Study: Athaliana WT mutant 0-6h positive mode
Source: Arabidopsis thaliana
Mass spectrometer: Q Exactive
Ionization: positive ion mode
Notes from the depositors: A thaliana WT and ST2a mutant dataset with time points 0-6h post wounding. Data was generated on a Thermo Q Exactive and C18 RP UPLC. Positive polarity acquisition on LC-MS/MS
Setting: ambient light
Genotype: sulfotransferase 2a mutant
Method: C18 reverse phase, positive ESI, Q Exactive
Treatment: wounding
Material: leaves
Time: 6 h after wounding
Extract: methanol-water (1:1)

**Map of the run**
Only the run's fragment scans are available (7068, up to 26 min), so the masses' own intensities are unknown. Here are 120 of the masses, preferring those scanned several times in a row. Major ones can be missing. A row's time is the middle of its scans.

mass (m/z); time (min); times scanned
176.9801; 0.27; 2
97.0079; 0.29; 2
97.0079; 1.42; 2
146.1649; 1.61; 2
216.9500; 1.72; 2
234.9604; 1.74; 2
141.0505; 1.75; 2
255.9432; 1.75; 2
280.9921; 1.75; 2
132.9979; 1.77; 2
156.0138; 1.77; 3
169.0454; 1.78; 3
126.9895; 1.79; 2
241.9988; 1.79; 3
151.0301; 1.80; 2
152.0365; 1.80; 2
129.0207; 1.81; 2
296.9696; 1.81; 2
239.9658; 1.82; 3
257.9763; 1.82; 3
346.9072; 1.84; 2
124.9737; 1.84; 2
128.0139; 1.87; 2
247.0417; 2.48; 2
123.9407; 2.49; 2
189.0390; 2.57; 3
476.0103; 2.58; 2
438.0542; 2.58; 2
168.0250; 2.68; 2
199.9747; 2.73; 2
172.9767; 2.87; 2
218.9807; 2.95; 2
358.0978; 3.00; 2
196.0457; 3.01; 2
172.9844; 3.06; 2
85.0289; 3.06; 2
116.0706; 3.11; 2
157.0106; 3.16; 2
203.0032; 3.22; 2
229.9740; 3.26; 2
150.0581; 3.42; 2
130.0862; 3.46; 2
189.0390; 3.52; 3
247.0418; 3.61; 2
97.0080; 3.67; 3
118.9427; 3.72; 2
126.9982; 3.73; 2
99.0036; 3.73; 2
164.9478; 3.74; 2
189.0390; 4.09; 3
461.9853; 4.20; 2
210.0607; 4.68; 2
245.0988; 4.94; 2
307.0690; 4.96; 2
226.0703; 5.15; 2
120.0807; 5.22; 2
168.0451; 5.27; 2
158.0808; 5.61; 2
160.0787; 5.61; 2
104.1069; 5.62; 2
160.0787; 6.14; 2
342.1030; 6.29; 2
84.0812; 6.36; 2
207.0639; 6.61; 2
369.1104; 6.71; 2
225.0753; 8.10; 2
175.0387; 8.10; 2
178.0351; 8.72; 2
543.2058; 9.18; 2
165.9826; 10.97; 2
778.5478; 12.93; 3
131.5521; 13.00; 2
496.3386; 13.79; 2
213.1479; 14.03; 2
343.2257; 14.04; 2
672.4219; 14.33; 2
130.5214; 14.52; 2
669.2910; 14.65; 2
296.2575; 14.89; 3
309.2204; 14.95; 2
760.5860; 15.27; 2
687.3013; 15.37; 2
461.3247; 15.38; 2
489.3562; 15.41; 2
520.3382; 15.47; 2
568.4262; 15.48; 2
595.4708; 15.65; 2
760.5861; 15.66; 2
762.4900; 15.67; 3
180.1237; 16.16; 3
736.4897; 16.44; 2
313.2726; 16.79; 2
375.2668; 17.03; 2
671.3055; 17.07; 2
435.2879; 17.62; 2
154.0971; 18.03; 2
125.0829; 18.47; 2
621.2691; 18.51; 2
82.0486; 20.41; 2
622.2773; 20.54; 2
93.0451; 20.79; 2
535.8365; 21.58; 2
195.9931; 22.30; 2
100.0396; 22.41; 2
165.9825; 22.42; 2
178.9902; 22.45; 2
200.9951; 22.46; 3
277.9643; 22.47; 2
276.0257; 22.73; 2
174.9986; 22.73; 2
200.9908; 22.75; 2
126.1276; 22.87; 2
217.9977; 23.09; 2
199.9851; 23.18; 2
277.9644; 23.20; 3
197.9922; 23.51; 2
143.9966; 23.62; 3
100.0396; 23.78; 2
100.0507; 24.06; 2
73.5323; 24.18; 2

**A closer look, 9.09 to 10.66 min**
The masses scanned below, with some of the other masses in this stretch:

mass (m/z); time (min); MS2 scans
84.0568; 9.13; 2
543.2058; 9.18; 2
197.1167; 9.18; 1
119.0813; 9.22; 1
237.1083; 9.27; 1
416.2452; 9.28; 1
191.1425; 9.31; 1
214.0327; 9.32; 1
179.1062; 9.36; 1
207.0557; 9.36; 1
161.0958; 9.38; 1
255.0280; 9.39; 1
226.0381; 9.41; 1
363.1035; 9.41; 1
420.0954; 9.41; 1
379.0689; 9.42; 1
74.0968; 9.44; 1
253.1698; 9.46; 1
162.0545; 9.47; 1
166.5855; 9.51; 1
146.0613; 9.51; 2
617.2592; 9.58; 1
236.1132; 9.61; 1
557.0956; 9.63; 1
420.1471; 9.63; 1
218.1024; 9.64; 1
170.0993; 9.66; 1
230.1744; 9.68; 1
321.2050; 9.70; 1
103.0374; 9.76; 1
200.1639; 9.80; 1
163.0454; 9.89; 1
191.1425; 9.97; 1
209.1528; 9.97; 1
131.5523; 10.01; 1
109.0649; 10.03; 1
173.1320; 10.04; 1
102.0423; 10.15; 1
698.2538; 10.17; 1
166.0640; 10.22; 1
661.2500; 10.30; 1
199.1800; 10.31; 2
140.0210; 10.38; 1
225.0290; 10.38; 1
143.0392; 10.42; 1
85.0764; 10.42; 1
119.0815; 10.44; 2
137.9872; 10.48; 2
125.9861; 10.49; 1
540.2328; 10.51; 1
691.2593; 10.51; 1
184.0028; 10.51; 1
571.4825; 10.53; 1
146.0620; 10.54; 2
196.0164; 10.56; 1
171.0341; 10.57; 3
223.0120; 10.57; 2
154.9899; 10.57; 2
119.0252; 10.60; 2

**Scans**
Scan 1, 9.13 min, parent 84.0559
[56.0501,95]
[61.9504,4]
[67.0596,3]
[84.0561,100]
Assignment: Ion formula probably C3H6N3+. A better scan would help confirm this.

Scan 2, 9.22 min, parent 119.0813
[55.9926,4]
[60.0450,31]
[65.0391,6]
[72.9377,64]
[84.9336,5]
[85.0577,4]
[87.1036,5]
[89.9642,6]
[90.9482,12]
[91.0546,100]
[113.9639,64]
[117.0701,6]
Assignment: Ion formula probably C4H11N2O2+. Much of the strong signal is not assigned to this ion.

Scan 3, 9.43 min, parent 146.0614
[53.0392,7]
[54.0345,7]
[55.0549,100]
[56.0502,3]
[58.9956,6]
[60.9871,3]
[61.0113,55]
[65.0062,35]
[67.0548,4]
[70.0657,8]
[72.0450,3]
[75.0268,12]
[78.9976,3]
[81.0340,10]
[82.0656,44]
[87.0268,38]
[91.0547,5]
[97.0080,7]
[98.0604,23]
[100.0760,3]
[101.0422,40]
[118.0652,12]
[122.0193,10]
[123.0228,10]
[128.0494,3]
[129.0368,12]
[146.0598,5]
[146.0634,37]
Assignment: Likely formula C6H11NOS ([M+H]+, ion C6H12NOS+).
Peak formulas, by exact mass: 53.0392: C4H5+ | 54.0345: C3H4N+ | 55.0549: C4H7+ | 58.9956: C2H3S+ | 61.0113: C2H5S+ | 65.0062: CH5OS+ | 67.0548: C5H7+ | 70.0657: C4H8N+ | 75.0268: C3H7S+ | 81.0340: C5H5O+ | 82.0656: C5H8N+ | 87.0268: C4H7S+ | 98.0604: C5H8NO+ | 101.0422: C5H9S+ | 129.0368: C6H9OS+ | 146.0634: C6H12NOS+ (precursor)

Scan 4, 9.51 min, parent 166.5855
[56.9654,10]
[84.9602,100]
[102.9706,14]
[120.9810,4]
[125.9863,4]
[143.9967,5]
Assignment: Reads as inorganic or metal-containing ion.

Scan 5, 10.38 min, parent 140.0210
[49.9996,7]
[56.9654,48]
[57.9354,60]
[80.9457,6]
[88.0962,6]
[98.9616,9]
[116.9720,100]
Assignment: Reads as inorganic or metal-containing ion.

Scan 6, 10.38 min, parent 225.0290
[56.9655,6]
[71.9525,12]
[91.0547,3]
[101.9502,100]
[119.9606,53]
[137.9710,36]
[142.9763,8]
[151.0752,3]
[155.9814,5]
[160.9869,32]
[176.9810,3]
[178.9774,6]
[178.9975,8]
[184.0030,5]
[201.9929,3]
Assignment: Reads as inorganic or metal-containing ion.

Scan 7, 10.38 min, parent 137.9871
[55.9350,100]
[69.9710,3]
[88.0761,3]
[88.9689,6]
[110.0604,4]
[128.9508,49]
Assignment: Reads as inorganic or metal-containing ion.

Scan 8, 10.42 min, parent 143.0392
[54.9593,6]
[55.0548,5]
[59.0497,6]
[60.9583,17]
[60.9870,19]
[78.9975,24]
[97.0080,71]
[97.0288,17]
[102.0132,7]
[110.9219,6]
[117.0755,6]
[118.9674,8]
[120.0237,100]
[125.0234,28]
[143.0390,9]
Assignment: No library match. No confident formula. Small ions: 55.0548 C4H7+.

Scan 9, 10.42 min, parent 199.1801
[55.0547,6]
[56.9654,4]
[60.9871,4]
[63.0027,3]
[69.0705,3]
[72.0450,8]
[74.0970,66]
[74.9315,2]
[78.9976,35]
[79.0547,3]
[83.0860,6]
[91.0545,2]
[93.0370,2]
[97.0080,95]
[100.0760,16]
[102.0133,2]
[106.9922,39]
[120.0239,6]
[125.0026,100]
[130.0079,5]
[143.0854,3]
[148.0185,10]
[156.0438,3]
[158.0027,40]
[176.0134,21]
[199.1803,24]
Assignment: Likely formula C11H22N2O ([M+H]+, ion C11H23N2O+). Much of the strong signal is not assigned to this ion.

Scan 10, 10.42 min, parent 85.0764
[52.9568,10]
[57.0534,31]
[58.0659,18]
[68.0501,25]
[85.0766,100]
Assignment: Likely formula C4H8N2 ([M+H]+, ion C4H9N2+).
Peak formulas, by exact mass: 58.0659: C3H8N+ | 68.0501: C4H6N+ | 85.0766: C4H9N2+ (precursor)

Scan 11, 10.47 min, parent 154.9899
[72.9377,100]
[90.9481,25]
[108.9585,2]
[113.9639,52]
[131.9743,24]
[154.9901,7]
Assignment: Reads as inorganic or metal-containing ion.

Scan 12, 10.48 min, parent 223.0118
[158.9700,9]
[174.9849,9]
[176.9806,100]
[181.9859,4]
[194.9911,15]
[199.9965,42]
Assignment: Reads as metal adduct ion.

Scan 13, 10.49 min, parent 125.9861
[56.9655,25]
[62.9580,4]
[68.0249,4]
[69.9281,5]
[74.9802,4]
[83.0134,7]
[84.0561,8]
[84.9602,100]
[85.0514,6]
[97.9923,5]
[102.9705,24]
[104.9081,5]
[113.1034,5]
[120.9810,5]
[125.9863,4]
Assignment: Likely calcium adduct ion: CaC3H4NO2+.

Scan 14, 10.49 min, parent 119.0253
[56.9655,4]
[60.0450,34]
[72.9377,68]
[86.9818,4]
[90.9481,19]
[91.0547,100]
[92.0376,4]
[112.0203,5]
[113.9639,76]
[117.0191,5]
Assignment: Reads as inorganic or metal-containing ion. A better scan would help confirm this.

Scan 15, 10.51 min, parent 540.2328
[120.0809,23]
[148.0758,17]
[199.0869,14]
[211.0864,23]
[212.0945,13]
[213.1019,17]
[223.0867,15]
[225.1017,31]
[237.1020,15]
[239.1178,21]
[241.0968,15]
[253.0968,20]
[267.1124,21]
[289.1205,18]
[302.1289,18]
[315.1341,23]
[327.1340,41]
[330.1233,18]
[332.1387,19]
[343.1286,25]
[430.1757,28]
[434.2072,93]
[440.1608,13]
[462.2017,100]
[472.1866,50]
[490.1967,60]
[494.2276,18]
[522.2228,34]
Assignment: Likely formula C28H33N3O8 ([M+H]+, ion C28H34N3O8+).
Peak formulas, by exact mass: 120.0809: C8H10N+ | 148.0758: C9H10NO+ | 199.0869: C12H11N2O+ | 211.0864: C13H11N2O+ | 212.0945: C13H12N2O+• | 213.1019: C13H13N2O+ | 223.0867: C14H11N2O+ | 237.1020: C15H13N2O+ | 239.1178: C15H15N2O+ | 241.0968: C14H13N2O2+ | 253.0968: C15H13N2O2+ | 267.1124: C16H15N2O2+ | 289.1205: C15H17N2O4+ | 302.1289: C19H16N3O+ | 315.1341: C17H19N2O4+ | 327.1340: C18H19N2O4+ | 330.1233: C20H16N3O2+ | 332.1387: C20H18N3O2+ | 343.1286: C18H19N2O5+ | 430.1757: C25H24N3O4+ | 434.2072: C25H28N3O4+ | 440.1608: C26H22N3O4+ | 472.1866: C27H26N3O5+ | 490.1967: C27H28N3O6+ | 494.2276: C27H32N3O6+ | 522.2228: C28H32N3O7+

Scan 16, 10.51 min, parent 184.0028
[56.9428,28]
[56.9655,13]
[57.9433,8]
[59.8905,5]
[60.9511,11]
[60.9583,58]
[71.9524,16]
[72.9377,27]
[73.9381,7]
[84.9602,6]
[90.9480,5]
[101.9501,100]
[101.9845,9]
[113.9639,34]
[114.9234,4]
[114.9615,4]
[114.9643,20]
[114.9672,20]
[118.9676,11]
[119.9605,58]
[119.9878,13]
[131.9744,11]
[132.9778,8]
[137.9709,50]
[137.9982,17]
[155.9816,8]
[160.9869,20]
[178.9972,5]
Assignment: Reads as inorganic or metal-containing ion.

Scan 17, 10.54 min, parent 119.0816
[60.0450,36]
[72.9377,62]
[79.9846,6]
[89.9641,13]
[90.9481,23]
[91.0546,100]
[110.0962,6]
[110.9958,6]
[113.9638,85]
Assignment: Ion formula probably C4H11N2O2+. Much of the strong signal is not assigned to this ion.

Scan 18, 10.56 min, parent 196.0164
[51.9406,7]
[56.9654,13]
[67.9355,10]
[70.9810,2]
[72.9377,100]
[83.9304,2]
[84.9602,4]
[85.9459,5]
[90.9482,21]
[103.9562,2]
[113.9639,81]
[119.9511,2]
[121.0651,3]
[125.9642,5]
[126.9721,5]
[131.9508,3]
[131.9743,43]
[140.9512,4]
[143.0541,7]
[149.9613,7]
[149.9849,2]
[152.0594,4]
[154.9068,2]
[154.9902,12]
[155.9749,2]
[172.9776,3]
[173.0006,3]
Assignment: Reads as inorganic or metal-containing ion.

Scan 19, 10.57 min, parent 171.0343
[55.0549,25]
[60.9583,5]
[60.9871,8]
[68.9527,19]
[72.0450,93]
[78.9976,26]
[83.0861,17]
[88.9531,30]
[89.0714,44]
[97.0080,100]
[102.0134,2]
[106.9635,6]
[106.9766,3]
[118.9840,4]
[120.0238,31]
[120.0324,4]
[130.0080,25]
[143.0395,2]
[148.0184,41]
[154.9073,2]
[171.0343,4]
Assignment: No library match. No confident formula. Small ions: 55.0549 C4H7+.

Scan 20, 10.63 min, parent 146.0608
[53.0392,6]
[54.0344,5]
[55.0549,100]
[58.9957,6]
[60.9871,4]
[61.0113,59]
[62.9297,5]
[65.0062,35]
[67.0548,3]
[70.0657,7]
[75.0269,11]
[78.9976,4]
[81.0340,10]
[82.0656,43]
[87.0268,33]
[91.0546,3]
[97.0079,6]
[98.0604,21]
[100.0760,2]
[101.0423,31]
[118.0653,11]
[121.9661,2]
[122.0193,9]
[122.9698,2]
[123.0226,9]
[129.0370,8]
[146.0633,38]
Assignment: Likely formula C6H11NOS ([M+H]+, ion C6H12NOS+).
Peak formulas, by exact mass: 53.0392: C4H5+ | 54.0344: C3H4N+ | 55.0549: C4H7+ | 58.9957: C2H3S+ | 61.0113: C2H5S+ | 65.0062: CH5OS+ | 70.0657: C4H8N+ | 75.0269: C3H7S+ | 81.0340: C5H5O+ | 82.0656: C5H8N+ | 87.0268: C4H7S+ | 98.0604: C5H8NO+ | 101.0423: C5H9S+ | 129.0370: C6H9OS+ | 146.0633: C6H12NOS+ (precursor)

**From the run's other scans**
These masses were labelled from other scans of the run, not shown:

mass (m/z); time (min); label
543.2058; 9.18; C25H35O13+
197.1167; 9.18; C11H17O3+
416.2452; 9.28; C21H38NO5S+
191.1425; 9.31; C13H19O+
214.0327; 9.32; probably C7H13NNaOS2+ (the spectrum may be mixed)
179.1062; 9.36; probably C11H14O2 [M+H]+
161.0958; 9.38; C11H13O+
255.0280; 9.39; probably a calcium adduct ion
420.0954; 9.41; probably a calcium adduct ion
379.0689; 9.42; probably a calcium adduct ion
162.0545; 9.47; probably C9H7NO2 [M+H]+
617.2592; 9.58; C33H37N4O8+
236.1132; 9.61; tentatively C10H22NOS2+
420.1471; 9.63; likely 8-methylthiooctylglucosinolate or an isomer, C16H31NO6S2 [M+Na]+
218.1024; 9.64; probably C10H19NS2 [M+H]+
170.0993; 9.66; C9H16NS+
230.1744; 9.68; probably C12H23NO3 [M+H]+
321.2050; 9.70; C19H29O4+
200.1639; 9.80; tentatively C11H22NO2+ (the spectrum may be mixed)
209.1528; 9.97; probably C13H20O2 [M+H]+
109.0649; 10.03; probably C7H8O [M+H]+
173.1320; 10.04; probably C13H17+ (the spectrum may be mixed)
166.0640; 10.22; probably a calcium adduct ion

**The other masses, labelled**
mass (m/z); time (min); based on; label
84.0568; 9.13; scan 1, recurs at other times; tentatively C3H6N3+ (perhaps background, or a peak's tail)
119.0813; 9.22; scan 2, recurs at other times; tentatively C4H11N2O2+ (the spectrum may be mixed) (perhaps background, or a peak's tail)
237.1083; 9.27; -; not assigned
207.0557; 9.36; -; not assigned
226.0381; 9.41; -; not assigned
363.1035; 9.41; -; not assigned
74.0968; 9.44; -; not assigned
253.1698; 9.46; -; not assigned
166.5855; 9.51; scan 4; probably an inorganic or metal-containing ion
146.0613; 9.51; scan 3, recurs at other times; probably C6H11NOS [M+H]+ (perhaps background, or a peak's tail)
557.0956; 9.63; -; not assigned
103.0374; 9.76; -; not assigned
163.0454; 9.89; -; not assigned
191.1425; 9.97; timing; probably [M+H-H2O]+ of the molecule that gives 209.1528 (C13H20O2)
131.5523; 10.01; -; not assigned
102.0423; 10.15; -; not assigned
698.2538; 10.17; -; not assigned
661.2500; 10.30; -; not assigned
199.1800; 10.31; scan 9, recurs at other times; probably C11H22N2O [M+H]+ (the spectrum may be mixed) (perhaps background, or a peak's tail)
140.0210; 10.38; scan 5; probably an inorganic or metal-containing ion
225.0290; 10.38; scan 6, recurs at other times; probably an inorganic or metal-containing ion (perhaps background, or a peak's tail)
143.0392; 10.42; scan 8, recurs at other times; not assigned (perhaps background, or a peak's tail)
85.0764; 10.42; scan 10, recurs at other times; probably C4H8N2 [M+H]+ (perhaps background, or a peak's tail)
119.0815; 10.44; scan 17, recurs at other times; tentatively C4H11N2O2+ (the spectrum may be mixed) (perhaps background, or a peak's tail)
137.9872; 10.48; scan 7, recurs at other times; probably an inorganic or metal-containing ion (perhaps background, or a peak's tail)
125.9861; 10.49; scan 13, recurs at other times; probably a calcium adduct ion (perhaps background, or a peak's tail)
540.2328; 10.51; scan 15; probably C28H33N3O8 [M+H]+
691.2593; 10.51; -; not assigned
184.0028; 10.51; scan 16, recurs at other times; probably an inorganic or metal-containing ion (perhaps background, or a peak's tail)
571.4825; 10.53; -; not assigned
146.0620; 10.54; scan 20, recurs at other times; probably C6H11NOS [M+H]+ (perhaps background, or a peak's tail)
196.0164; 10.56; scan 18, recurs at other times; probably an inorganic or metal-containing ion (perhaps background, or a peak's tail)
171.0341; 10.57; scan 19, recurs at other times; not assigned (perhaps background, or a peak's tail)
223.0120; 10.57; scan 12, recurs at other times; probably a metal adduct ion (perhaps background, or a peak's tail)
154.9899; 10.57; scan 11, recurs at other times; probably an inorganic or metal-containing ion (perhaps background, or a peak's tail)
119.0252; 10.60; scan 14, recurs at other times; probably an inorganic or metal-containing ion (perhaps background, or a peak's tail)

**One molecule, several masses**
- At 9.97 min, 2 masses probably come from one molecule, C13H20O2: 209.1528 [M+H]+ and 191.1425 [M+H-H2O]+.